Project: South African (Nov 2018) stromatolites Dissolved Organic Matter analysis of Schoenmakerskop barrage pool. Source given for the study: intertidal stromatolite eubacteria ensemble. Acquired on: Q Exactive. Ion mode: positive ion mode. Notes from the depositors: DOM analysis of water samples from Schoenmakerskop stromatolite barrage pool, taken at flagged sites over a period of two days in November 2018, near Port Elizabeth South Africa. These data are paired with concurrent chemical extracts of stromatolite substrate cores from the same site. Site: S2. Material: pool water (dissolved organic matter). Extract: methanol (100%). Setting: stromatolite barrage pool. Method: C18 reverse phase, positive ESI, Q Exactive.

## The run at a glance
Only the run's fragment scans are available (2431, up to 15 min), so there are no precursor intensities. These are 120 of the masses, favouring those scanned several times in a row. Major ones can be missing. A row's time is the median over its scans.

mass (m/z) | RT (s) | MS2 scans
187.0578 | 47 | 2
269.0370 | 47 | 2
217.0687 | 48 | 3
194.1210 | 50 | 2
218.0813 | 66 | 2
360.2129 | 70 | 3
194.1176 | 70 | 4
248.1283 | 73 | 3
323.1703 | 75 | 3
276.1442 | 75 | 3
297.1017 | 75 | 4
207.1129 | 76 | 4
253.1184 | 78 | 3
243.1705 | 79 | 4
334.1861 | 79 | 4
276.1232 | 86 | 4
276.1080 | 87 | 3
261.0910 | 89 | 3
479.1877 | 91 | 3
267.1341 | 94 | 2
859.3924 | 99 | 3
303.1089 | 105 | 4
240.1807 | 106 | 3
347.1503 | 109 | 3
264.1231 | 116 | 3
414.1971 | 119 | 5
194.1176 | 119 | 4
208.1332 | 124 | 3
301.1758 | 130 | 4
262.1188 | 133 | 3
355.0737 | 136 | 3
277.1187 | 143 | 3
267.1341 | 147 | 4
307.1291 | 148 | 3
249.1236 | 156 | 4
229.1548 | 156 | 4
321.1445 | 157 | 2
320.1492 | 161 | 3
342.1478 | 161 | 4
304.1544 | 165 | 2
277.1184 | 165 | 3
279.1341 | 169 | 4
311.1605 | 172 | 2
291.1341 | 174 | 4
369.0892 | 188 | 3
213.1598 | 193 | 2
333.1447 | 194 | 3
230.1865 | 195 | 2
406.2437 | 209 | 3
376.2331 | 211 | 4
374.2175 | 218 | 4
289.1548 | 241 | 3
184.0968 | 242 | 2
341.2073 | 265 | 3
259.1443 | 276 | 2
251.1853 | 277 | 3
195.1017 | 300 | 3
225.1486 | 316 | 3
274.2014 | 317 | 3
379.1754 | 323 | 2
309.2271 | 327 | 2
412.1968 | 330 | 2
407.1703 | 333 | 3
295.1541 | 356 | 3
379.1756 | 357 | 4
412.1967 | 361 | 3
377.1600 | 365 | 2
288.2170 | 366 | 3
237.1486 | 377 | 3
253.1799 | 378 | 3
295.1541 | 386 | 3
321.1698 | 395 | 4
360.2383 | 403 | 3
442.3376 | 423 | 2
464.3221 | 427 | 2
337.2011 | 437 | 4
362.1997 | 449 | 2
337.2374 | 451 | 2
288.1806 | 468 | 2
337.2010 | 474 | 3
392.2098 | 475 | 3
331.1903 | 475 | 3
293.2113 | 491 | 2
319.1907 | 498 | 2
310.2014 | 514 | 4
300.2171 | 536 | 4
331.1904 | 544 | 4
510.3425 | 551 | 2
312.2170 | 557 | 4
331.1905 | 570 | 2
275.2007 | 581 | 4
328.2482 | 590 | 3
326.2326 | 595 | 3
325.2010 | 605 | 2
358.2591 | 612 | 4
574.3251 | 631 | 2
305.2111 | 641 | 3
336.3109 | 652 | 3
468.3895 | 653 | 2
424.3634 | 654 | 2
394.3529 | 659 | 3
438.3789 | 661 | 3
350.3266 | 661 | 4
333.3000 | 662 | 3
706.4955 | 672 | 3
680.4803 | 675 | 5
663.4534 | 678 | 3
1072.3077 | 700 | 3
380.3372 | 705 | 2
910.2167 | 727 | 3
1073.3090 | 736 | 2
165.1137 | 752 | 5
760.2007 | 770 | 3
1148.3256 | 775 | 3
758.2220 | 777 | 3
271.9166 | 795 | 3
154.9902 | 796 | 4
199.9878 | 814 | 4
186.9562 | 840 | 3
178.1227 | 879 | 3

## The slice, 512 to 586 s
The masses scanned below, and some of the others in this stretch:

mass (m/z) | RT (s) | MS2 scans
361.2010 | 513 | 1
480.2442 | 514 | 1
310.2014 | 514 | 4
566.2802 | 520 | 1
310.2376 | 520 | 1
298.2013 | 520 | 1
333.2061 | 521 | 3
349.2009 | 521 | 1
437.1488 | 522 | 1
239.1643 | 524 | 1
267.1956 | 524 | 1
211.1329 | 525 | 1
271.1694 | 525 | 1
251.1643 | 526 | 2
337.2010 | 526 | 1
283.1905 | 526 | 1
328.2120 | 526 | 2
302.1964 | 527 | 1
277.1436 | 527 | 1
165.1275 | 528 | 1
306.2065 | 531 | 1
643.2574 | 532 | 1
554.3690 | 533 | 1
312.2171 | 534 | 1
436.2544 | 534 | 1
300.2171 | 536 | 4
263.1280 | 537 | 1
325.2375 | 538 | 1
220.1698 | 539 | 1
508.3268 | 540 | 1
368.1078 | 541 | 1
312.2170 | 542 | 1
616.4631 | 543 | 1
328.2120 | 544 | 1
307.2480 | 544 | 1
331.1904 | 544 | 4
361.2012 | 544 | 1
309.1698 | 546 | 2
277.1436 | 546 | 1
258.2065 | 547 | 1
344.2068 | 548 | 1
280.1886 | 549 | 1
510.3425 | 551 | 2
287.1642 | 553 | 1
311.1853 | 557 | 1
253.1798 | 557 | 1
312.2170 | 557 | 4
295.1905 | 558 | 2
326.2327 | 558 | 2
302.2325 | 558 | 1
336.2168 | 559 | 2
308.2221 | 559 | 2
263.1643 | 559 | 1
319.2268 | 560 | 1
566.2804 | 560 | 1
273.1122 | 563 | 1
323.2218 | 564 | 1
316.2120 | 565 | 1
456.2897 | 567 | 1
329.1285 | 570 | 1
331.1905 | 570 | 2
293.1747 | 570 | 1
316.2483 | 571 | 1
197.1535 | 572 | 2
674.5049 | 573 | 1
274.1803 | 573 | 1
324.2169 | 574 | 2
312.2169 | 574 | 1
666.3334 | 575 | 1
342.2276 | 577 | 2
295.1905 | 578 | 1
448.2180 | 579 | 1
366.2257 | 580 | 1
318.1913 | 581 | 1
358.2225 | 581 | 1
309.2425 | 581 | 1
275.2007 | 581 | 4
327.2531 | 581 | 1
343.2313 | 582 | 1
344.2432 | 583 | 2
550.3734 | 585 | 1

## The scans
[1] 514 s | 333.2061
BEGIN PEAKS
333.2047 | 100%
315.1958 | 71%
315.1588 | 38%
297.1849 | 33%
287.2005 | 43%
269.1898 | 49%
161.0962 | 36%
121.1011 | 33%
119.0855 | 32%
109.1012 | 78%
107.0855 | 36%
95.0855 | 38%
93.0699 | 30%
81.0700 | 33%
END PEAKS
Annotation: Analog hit: 12,15-dihydroxy-7-methyl-8-oxabicyclo[11.3.0]hexadeca-2,10-dien-9-one | CC1CCCC=CC2CC(O)CC2C(O)C=CC(=O)O1 | [M+H-H2O]+ | delta +70.0419 | +C4H6O. That gives C20H29O4+. The link is tentative.
Assigned peaks:
  81.0700: C6H9+
  93.0699: C7H9+
  95.0855: C7H11+
  107.0855: C8H11+
  109.1012: C8H13+
  119.0855: C9H11+
  161.0962: C11H13O+
  269.1898: C19H25O+
  287.2005: C19H27O2+
  297.1849: C20H25O2+
  315.1958: C20H27O3+
  333.2047: C20H29O4+ (precursor)

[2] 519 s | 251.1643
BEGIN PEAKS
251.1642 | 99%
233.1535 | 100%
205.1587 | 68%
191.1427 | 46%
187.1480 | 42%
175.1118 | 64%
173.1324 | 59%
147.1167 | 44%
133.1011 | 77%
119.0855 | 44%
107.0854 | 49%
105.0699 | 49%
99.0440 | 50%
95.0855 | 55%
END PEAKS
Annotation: Level 3: related to the [M+H]+ ion of parthenolide, C=C1C(=O)OC2C1CCC(C)=CCCC1(C)OC21, with +H2 (+2.0157 Da). That gives C15H22O3 ([M+H]+). Suggests two more hydrogens (a reduced form). Treat the relationship as a lead only.
Assigned peaks:
  95.0855: C7H11+
  105.0699: C8H9+
  107.0854: C8H11+
  119.0855: C9H11+
  133.1011: C10H13+
  147.1167: C11H15+
  173.1324: C13H17+
  175.1118: C12H15O+
  187.1480: C14H19+
  191.1427: C13H19O+
  205.1587: C14H21O+
  233.1535: C15H21O2+
  251.1642: C15H23O3+ (precursor)

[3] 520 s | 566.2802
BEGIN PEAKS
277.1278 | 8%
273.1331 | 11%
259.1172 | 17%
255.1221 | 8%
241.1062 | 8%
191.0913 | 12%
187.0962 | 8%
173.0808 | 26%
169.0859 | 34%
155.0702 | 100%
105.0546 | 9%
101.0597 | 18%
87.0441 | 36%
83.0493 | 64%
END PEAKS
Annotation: Likely formula C25H40O13 ([M+NH4]+, ion C25H44NO13+).
Assigned peaks:
  83.0493: C5H7O+
  87.0441: C4H7O2+
  101.0597: C5H9O2+
  105.0546: C4H9O3+
  155.0702: C8H11O3+
  169.0859: C9H13O3+
  173.0808: C8H13O4+
  187.0962: C9H15O4+
  191.0913: C8H15O5+
  241.1062: C12H17O5+
  255.1221: C13H19O5+
  259.1172: C12H19O6+
  273.1331: C13H21O6+
  277.1278: C12H21O7+

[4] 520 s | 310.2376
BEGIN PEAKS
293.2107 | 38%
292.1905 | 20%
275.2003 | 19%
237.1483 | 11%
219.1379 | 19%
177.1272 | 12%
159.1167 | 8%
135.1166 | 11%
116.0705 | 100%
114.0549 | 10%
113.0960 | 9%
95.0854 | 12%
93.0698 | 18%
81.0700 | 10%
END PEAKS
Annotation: Composition C18H32NO3+; not identified further.
Assigned peaks:
  81.0700: C6H9+
  93.0698: C7H9+
  95.0854: C7H11+
  113.0960: C7H13O+
  114.0549: C5H8NO2+
  116.0705: C5H10NO2+
  135.1166: C10H15+
  159.1167: C12H15+
  177.1272: C12H17O+
  237.1483: C14H21O3+
  275.2003: C18H27O2+
  293.2107: C18H29O3+

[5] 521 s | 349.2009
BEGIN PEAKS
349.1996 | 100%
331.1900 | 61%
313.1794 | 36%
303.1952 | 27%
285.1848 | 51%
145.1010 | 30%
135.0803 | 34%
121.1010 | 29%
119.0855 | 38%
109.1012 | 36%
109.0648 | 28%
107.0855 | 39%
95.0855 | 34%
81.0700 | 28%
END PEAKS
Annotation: Composition C20H29O5+; not identified further.
Assigned peaks:
  81.0700: C6H9+
  95.0855: C7H11+
  107.0855: C8H11+
  109.0648: C7H9O+
  109.1012: C8H13+
  119.0855: C9H11+
  135.0803: C9H11O+
  145.1010: C11H13+
  285.1848: C19H25O2+
  303.1952: C19H27O3+
  313.1794: C20H25O3+
  331.1900: C20H27O4+
  349.1996: C20H29O5+ (precursor)

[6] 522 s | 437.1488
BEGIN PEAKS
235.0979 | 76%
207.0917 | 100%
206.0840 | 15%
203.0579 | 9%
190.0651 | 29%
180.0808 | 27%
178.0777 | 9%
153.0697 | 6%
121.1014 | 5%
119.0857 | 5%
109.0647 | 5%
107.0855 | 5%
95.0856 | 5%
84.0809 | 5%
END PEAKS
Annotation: Formula C22H21ClN6O2, ion [M+H]+. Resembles Losartan carboxylic acid (CCCCc1nc(Cl)c(C(=O)O)n1Cc1ccc(-c2ccccc2-c2nn[nH]n2)cc1) but not peak for peak; possibly an isomer.
Assigned peaks:
  153.0697: C12H9+
  180.0808: C13H10N+
  190.0651: C14H8N+
  203.0579: C8H12ClN2O2+
  206.0840: C14H10N2+•
  207.0917: C14H11N2+
  235.0979: C14H11N4+

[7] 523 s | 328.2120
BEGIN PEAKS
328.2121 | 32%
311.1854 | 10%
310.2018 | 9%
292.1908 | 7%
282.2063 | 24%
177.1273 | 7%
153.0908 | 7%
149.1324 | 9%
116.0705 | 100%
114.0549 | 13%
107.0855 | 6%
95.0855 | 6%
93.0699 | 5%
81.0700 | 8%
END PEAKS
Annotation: Composition C17H30NO5+; not identified further.
Assigned peaks:
  81.0700: C6H9+
  93.0699: C7H9+
  95.0855: C7H11+
  107.0855: C8H11+
  114.0549: C5H8NO2+
  116.0705: C5H10NO2+
  149.1324: C11H17+
  153.0908: C9H13O2+
  177.1273: C12H17O+
  282.2063: C16H28NO3+
  292.1908: C17H26NO3+
  310.2018: C17H28NO4+
  311.1854: C17H27O5+
  328.2121: C17H30NO5+ (precursor)

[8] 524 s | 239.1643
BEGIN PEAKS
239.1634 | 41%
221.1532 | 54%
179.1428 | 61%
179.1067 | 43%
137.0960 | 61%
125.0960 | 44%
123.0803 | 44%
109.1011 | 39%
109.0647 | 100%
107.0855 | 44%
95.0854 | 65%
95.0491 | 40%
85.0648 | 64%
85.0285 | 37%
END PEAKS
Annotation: Composition C14H23O3+; not identified further.
Assigned peaks:
  85.0285: C4H5O2+
  85.0648: C5H9O+
  95.0491: C6H7O+
  95.0854: C7H11+
  107.0855: C8H11+
  109.0647: C7H9O+
  109.1011: C8H13+
  123.0803: C8H11O+
  125.0960: C8H13O+
  137.0960: C9H13O+
  179.1067: C11H15O2+
  179.1428: C12H19O+
  221.1532: C14H21O2+
  239.1634: C14H23O3+ (precursor)

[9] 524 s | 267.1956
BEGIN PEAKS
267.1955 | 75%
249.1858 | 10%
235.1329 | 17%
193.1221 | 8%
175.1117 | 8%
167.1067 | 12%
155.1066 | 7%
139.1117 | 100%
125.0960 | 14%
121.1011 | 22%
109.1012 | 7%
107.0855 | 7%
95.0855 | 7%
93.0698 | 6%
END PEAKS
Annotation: Composition C16H27O3+; not identified further.
Assigned peaks:
  93.0698: C7H9+
  95.0855: C7H11+
  107.0855: C8H11+
  109.1012: C8H13+
  125.0960: C8H13O+
  139.1117: C9H15O+
  155.1066: C9H15O2+
  167.1067: C10H15O2+
  193.1221: C12H17O2+
  249.1858: C16H25O2+
  267.1955: C16H27O3+ (precursor)

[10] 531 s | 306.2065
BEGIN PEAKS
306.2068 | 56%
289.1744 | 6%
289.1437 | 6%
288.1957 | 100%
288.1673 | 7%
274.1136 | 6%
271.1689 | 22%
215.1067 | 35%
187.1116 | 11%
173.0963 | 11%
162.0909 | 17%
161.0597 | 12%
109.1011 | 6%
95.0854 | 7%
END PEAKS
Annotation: Composition C18H28NO3+; not identified further.
Assigned peaks:
  95.0854: C7H11+
  109.1011: C8H13+
  161.0597: C10H9O2+
  162.0909: C10H12NO+
  173.0963: C12H13O+
  187.1116: C13H15O+
  271.1689: C18H23O2+
  288.1957: C18H26NO2+
  306.2068: C18H28NO3+ (precursor)

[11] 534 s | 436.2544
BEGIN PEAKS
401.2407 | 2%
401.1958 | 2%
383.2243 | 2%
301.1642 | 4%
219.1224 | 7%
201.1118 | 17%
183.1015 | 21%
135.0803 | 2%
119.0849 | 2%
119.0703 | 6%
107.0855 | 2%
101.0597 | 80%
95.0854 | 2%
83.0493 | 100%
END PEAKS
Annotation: Likely formula C20H34O9 ([M+NH4]+, ion C20H38NO9+).
Assigned peaks:
  83.0493: C5H7O+
  101.0597: C5H9O2+
  119.0703: C5H11O3+
  183.1015: C10H15O3+
  201.1118: C10H17O4+
  219.1224: C10H19O5+

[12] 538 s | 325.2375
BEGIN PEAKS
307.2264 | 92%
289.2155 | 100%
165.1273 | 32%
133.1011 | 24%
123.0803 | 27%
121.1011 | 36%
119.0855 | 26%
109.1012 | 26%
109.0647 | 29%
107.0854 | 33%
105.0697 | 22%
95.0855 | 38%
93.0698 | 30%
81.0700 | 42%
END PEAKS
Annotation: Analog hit: 8-hydroxy-8-(3-octyloxiran-2-yl)octanoic acid | CCCCCCCCC1OC1C(O)CCCCCCC(=O)O | [M+H-H2O]+ | delta +27.9949 | +CO. That gives C19H33O4+. The link is tentative.
Assigned peaks:
  81.0700: C6H9+
  93.0698: C7H9+
  95.0855: C7H11+
  105.0697: C8H9+
  107.0854: C8H11+
  109.0647: C7H9O+
  109.1012: C8H13+
  119.0855: C9H11+
  123.0803: C8H11O+
  165.1273: C11H17O+
  289.2155: C19H29O2+
  307.2264: C19H31O3+

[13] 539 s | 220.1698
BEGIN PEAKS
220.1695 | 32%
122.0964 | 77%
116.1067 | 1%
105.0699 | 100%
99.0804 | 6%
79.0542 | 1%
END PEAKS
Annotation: Likely formula C14H21NO ([M+H]+, ion C14H22NO+).
Structure candidates for C14H21NO [M+H]+, most likely first:
  3-methyl-N-(2-phenylethyl)pentanamide, CCC(C)CC(=O)NCCc1ccccc1 (13%)
  Phenylethylamide 219.2, CCCCCC(=O)NCCc1ccccc1 (9%)
  none of these (78%)
Assigned peaks:
  99.0804: C6H11O+
  105.0699: C8H9+
  122.0964: C8H12N+
  220.1695: C14H22NO+ (precursor)

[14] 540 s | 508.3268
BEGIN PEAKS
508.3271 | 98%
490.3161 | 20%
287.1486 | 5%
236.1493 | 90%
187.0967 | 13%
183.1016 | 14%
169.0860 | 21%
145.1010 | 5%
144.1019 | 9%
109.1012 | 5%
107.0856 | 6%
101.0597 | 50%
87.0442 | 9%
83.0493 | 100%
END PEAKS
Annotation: Composition C28H46NO7+; not identified further.
Assigned peaks:
  83.0493: C5H7O+
  87.0442: C4H7O2+
  101.0597: C5H9O2+
  107.0856: C8H11+
  109.1012: C8H13+
  144.1019: C7H14NO2+
  145.1010: C11H13+
  169.0860: C9H13O3+
  183.1016: C10H15O3+
  187.0967: C9H15O4+
  236.1493: C10H22NO5+
  287.1486: C14H23O6+
  490.3161: C28H44NO6+
  508.3271: C28H46NO7+ (precursor)

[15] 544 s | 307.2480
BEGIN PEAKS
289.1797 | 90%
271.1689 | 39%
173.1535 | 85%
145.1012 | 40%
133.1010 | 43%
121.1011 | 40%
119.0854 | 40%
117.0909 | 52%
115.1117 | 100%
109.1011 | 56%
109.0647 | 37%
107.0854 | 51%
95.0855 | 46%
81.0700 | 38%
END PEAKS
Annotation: Likely formula C16H34O5 ([M+H]+, ion C16H35O5+).
Structure candidates for C16H34O5 [M+H]+, most likely first:
  CCCCOCC(C)OCC(C)OCC(C)OCC(C)O (9%)
  2-[2-[2-(2-butoxypropoxy)propoxy]propoxy]propan-1-ol, CCCCOC(C)COC(C)COC(C)COC(C)CO (3%)
  none of these (88%)
Assigned peaks:
  81.0700: C6H9+
  95.0855: C7H11+
  107.0854: C8H11+
  109.0647: C7H9O+
  109.1011: C8H13+
  115.1117: C7H15O+
  117.0909: C6H13O2+
  119.0854: C9H11+
  133.1010: C10H13+
  145.1012: C11H13+
  173.1535: C10H21O2+

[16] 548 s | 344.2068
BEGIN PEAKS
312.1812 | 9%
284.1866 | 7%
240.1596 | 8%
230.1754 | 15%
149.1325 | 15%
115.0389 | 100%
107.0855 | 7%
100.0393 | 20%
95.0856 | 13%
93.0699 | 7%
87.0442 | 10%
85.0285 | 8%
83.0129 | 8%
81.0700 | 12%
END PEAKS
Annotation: Composition C17H30NO6+; not identified further.
Assigned peaks:
  81.0700: C6H9+
  83.0129: C4H3O2+
  85.0285: C4H5O2+
  87.0442: C4H7O2+
  93.0699: C7H9+
  95.0856: C7H11+
  100.0393: C4H6NO2+
  107.0855: C8H11+
  115.0389: C5H7O3+
  149.1325: C11H17+
  230.1754: C12H24NO3+
  240.1596: C13H22NO3+
  312.1812: C16H26NO5+

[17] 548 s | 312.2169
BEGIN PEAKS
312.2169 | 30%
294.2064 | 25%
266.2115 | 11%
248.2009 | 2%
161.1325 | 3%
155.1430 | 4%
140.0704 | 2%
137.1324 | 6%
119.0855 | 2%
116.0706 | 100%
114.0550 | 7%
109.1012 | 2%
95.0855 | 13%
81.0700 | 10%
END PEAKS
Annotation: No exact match. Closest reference: 3-hydroxydecanoyl proline, CCCCCCCC(O)CC(=O)N1CCCC1C(=O)O ([M+H]+ 286.2013), shifted by +26.0157 (+C2H2). That gives C17H29NO4 ([M+H]+). Probably C2H2 more (two carbons and a double bond); the site is not known. Treat the relationship as a lead only.
Assigned peaks:
  81.0700: C6H9+
  95.0855: C7H11+
  109.1012: C8H13+
  114.0550: C5H8NO2+
  116.0706: C5H10NO2+
  119.0855: C9H11+
  137.1324: C10H17+
  140.0704: C7H10NO2+
  161.1325: C12H17+
  248.2009: C16H26NO+
  266.2115: C16H28NO2+
  294.2064: C17H28NO3+
  312.2169: C17H30NO4+ (precursor)

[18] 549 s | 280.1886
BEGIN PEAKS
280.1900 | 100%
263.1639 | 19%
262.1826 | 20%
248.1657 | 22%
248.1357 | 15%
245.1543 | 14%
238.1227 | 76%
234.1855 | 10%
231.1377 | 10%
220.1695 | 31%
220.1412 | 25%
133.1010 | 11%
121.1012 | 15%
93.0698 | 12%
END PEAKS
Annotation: Low-mass fragments fit 133.1010 C10H13+.

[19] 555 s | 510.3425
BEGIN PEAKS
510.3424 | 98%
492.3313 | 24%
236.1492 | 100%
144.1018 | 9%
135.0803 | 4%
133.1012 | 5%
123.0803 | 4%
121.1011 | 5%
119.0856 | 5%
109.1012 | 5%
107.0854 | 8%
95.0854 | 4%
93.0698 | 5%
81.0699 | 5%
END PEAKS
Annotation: Likely formula C28H47NO7 ([M+H]+, ion C28H48NO7+).
Assigned peaks:
  81.0699: C6H9+
  93.0698: C7H9+
  95.0854: C7H11+
  107.0854: C8H11+
  109.1012: C8H13+
  119.0856: C9H11+
  123.0803: C8H11O+
  133.1012: C10H13+
  135.0803: C9H11O+
  144.1018: C7H14NO2+
  236.1492: C10H22NO5+
  492.3313: C28H46NO6+
  510.3424: C28H48NO7+ (precursor)

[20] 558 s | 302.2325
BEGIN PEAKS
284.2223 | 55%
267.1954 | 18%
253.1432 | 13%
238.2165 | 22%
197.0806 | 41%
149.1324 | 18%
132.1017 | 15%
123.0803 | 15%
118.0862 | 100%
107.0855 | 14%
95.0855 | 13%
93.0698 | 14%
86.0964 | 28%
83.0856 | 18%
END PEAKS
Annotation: Likely formula C16H31NO4 ([M+H]+, ion C16H32NO4+).
Structure candidates for C16H31NO4 [M+H]+, most likely first:
  3-hydroxyundecanoyl 2-aminopentanoic acid, CCCCCCCCC(O)CC(=O)NC(CCC)C(=O)O (18%)
  CCCCCCCCC(O)CC(=O)NC(C(=O)O)C(C)C (in silico) (9%)
  none of these (73%)
Assigned peaks:
  83.0856: C6H11+
  86.0964: C5H12N+
  93.0698: C7H9+
  95.0855: C7H11+
  107.0855: C8H11+
  118.0862: C5H12NO2+
  123.0803: C8H11O+
  132.1017: C6H14NO2+
  149.1324: C11H17+
  238.2165: C15H28NO+
  267.1954: C16H27O3+
  284.2223: C16H30NO3+

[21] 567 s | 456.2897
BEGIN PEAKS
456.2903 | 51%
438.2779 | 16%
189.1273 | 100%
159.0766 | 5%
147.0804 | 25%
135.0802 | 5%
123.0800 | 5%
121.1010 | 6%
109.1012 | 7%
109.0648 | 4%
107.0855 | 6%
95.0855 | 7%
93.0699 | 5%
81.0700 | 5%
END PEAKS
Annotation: Composition C31H38NO2+; not identified further.
Assigned peaks:
  81.0700: C6H9+
  93.0699: C7H9+
  95.0855: C7H11+
  107.0855: C8H11+
  109.0648: C7H9O+
  109.1012: C8H13+
  123.0800: C8H11O+
  135.0802: C9H11O+
  147.0804: C10H11O+
  189.1273: C13H17O+
  438.2779: C31H36NO+
  456.2903: C31H38NO2+ (precursor)

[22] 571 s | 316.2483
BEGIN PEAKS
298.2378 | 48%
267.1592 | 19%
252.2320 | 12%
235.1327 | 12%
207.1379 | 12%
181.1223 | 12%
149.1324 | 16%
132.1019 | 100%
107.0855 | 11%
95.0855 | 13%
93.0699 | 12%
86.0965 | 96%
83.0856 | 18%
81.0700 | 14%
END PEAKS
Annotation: Level 3: related to the [M+H]+ ion of 3-hydroxydecanoyl leucine, CCCCCCCC(O)CC(=O)NC(CC(C)C)C(=O)O, with +CH2 (+14.0157 Da). Ion C17H34NO4+, neutral C17H33NO4. Treat the relationship as a lead only.
Assigned peaks:
  81.0700: C6H9+
  83.0856: C6H11+
  86.0965: C5H12N+
  93.0699: C7H9+
  95.0855: C7H11+
  107.0855: C8H11+
  132.1019: C6H14NO2+
  149.1324: C11H17+
  252.2320: C16H30NO+
  298.2378: C17H32NO3+

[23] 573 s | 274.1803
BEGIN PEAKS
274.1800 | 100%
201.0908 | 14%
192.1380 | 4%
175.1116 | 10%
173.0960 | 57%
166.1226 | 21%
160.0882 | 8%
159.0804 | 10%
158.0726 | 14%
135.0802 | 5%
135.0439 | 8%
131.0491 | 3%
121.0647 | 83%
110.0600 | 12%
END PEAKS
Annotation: Likely formula C17H23NO2 ([M+H]+, ion C17H24NO2+).
Structure candidates for C17H23NO2 [M+H]+, most likely first:
  6-(4-methoxyphenyl)-N-(2-methylpropyl)hexa-2,4-dienamide, COc1ccc(CC=CC=CC(=O)NCC(C)C)cc1 (43%)
  none of these (57%)
Assigned peaks:
  110.0600: C6H8NO+
  121.0647: C8H9O+
  135.0439: C8H7O2+
  135.0802: C9H11O+
  158.0726: C11H10O+•
  159.0804: C11H11O+
  166.1226: C10H16NO+
  173.0960: C12H13O+
  175.1116: C12H15O+
  192.1380: C12H18NO+
  201.0908: C13H13O2+
  274.1800: C17H24NO2+ (precursor)

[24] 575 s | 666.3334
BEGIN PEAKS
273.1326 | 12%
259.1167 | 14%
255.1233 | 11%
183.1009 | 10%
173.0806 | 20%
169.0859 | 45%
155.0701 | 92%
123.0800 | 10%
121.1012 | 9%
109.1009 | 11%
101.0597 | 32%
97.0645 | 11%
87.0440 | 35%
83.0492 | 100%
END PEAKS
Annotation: Likely formula C30H48O15 ([M+NH4]+, ion C30H52NO15+).
Assigned peaks:
  83.0492: C5H7O+
  87.0440: C4H7O2+
  97.0645: C6H9O+
  101.0597: C5H9O2+
  109.1009: C8H13+
  123.0800: C8H11O+
  155.0701: C8H11O3+
  169.0859: C9H13O3+
  173.0806: C8H13O4+
  183.1009: C10H15O3+
  255.1233: C13H19O5+
  259.1167: C12H19O6+
  273.1326: C13H21O6+

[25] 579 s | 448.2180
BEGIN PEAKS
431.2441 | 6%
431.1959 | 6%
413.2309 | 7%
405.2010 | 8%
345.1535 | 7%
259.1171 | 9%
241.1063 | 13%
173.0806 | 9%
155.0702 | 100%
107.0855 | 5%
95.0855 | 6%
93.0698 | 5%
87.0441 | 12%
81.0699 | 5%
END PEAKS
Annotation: Likely formula C20H30O10 ([M+NH4]+, ion C20H34NO10+).
Structure candidates for C20H30O10 [M+NH4]+, most likely first:
  CC1CC(=O)OC(C)CC(=O)OC(C)CC(=O)OC(C)CC(=O)OC(C)CC(=O)O1 (44%)
  none of these (56%)
Assigned peaks:
  81.0699: C6H9+
  87.0441: C4H7O2+
  93.0698: C7H9+
  95.0855: C7H11+
  107.0855: C8H11+
  155.0702: C8H11O3+
  173.0806: C8H13O4+
  241.1063: C12H17O5+
  259.1171: C12H19O6+
  345.1535: C16H25O8+

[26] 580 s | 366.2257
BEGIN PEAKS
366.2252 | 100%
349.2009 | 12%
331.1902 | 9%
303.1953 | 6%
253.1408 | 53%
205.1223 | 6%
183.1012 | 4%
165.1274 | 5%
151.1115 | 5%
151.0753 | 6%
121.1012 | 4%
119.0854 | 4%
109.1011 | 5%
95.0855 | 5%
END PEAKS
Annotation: Tentative composition C18H33NNaO5+. This ion alone may not settle the call.
Assigned peaks:
  95.0855: C7H11+
  109.1011: C8H13+
  119.0854: C9H11+
  151.0753: C9H11O2+
  151.1115: C10H15O+
  165.1274: C11H17O+
  183.1012: C10H15O3+
  253.1408: C12H22NaO4+
  366.2252: C18H33NNaO5+ (precursor)

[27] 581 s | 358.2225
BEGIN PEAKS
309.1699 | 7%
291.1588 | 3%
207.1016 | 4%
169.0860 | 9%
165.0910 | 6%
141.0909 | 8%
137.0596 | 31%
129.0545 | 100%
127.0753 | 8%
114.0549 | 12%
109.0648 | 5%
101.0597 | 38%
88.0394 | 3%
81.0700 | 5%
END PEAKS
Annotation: Composition C18H32NO6+; not identified further.
Assigned peaks:
  81.0700: C6H9+
  101.0597: C5H9O2+
  109.0648: C7H9O+
  127.0753: C7H11O2+
  129.0545: C6H9O3+
  137.0596: C8H9O2+
  141.0909: C8H13O2+
  165.0910: C10H13O2+
  169.0860: C9H13O3+
  309.1699: C17H25O5+

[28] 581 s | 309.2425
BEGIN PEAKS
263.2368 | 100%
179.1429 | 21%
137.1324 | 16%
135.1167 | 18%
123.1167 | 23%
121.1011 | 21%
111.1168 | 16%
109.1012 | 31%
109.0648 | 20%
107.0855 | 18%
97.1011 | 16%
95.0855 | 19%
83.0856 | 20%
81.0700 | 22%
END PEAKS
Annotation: Composition C19H33O3+; not identified further.
Assigned peaks:
  81.0700: C6H9+
  83.0856: C6H11+
  95.0855: C7H11+
  97.1011: C7H13+
  107.0855: C8H11+
  109.0648: C7H9O+
  109.1012: C8H13+
  111.1168: C8H15+
  123.1167: C9H15+
  135.1167: C10H15+
  137.1324: C10H17+
  179.1429: C12H19O+
  263.2368: C18H31O+

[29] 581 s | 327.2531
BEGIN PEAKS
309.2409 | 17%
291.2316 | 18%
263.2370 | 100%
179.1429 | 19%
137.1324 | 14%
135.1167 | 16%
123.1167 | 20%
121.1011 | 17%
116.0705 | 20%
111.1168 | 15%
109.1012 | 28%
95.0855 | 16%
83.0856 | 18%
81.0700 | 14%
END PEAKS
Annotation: Composition C19H35O4+; not identified further. This ion alone may not settle the call.
Assigned peaks:
  81.0700: C6H9+
  83.0856: C6H11+
  95.0855: C7H11+
  109.1012: C8H13+
  111.1168: C8H15+
  123.1167: C9H15+
  135.1167: C10H15+
  137.1324: C10H17+
  179.1429: C12H19O+
  263.2370: C18H31O+
  291.2316: C19H31O2+

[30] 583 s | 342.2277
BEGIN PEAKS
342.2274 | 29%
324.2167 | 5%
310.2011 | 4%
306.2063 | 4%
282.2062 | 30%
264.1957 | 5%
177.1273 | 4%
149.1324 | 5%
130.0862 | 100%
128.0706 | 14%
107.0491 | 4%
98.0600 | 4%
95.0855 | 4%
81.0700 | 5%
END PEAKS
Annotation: Composition C18H32NO5+; not identified further. Likely class: Carboxylic acids and derivatives.
Assigned peaks:
  81.0700: C6H9+
  98.0600: C5H8NO+
  107.0491: C7H7O+
  128.0706: C6H10NO2+
  130.0862: C6H12NO2+
  149.1324: C11H17+
  177.1273: C12H17O+
  264.1957: C16H26NO2+
  282.2062: C16H28NO3+
  306.2063: C18H28NO3+
  310.2011: C17H28NO4+
  324.2167: C18H30NO4+
  342.2274: C18H32NO5+ (precursor)

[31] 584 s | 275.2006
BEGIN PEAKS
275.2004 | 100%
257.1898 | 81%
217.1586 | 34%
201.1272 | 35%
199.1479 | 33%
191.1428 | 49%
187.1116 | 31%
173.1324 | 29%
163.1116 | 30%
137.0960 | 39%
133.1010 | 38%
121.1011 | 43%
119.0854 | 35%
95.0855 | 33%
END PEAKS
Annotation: Composition C18H27O2+; not identified further.
Assigned peaks:
  95.0855: C7H11+
  119.0854: C9H11+
  133.1010: C10H13+
  137.0960: C9H13O+
  163.1116: C11H15O+
  173.1324: C13H17+
  187.1116: C13H15O+
  191.1428: C13H19O+
  199.1479: C15H19+
  201.1272: C14H17O+
  217.1586: C15H21O+
  257.1898: C18H25O+
  275.2004: C18H27O2+ (precursor)

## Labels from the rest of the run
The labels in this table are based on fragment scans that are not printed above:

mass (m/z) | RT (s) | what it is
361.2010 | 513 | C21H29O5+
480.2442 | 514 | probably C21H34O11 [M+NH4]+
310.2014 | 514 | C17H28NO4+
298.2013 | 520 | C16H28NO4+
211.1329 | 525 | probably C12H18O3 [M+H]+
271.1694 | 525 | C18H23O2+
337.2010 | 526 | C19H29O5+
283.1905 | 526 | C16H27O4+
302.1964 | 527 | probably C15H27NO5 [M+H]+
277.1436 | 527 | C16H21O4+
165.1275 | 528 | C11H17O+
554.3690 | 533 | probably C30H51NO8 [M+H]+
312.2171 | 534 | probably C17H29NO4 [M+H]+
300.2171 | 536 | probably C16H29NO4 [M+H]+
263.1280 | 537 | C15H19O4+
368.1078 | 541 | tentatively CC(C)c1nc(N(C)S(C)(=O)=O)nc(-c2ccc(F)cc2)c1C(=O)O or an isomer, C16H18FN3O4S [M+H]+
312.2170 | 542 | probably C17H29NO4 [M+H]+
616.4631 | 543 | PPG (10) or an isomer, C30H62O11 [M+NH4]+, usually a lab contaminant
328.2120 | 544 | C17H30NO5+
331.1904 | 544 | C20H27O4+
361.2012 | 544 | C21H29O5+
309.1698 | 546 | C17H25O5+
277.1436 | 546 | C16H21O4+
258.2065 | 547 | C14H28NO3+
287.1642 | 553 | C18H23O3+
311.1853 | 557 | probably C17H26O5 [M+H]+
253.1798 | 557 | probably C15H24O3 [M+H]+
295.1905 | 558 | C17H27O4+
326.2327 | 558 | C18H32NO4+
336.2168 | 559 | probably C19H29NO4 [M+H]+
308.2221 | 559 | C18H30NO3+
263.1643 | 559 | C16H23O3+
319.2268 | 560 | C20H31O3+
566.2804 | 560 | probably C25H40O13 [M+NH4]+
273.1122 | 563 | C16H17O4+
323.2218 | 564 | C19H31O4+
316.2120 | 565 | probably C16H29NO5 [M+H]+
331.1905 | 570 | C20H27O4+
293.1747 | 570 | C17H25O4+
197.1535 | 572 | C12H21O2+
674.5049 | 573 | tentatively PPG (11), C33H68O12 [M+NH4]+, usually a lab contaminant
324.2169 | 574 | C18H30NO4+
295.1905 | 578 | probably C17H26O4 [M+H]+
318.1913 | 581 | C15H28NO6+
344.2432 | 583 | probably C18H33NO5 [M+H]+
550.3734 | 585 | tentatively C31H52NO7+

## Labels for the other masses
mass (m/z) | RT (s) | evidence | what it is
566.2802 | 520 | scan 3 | probably C25H40O13 [M+NH4]+
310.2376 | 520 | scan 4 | C18H32NO3+
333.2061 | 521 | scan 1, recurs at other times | C20H29O4+ (perhaps background, or a peak's tail)
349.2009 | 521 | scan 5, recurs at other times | C20H29O5+ (perhaps background, or a peak's tail)
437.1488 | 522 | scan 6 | tentatively Losartan carboxylic acid or an isomer, C22H21ClN6O2 [M+H]+
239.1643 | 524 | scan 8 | C14H23O3+
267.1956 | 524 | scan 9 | C16H27O3+
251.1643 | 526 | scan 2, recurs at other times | probably C15H22O3 [M+H]+ (perhaps background, or a peak's tail)
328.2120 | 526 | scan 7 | C17H30NO5+
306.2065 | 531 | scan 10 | C18H28NO3+
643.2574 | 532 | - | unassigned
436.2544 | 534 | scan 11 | probably C20H34O9 [M+NH4]+
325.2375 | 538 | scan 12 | C19H33O4+
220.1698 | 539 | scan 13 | probably C14H21NO [M+H]+
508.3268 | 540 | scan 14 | C28H46NO7+
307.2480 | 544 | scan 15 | probably C16H34O5 [M+H]+
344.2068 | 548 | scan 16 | C17H30NO6+
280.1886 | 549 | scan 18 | unassigned
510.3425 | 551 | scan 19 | probably C28H47NO7 [M+H]+
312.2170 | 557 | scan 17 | probably C17H29NO4 [M+H]+
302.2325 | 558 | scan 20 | probably C16H31NO4 [M+H]+
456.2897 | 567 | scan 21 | C31H38NO2+
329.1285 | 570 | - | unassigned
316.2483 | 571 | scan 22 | probably C17H33NO4 [M+H]+
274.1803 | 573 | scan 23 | probably C17H23NO2 [M+H]+
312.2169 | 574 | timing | probably [M+NH4]+ of the molecule that gives 295.1905 (C17H26O4)
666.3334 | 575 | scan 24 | probably C30H48O15 [M+NH4]+
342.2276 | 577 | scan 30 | C18H32NO5+
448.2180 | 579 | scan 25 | probably C20H30O10 [M+NH4]+
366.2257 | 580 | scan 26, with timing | probably [M+Na]+ of the molecule that gives 344.2432 (C18H33NO5)
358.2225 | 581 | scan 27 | C18H32NO6+
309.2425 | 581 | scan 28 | C19H33O3+
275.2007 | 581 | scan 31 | C18H27O2+
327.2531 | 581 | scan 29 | probably C19H35O4+
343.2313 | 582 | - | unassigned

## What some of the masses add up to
- At 578 s, 2 masses probably come from one molecule, C17H26O4: 295.1905 [M+H]+ and 312.2169 [M+NH4]+.
- At 583 s, 2 masses probably come from one molecule, C18H33NO5: 344.2432 [M+H]+ and 366.2257 [M+Na]+.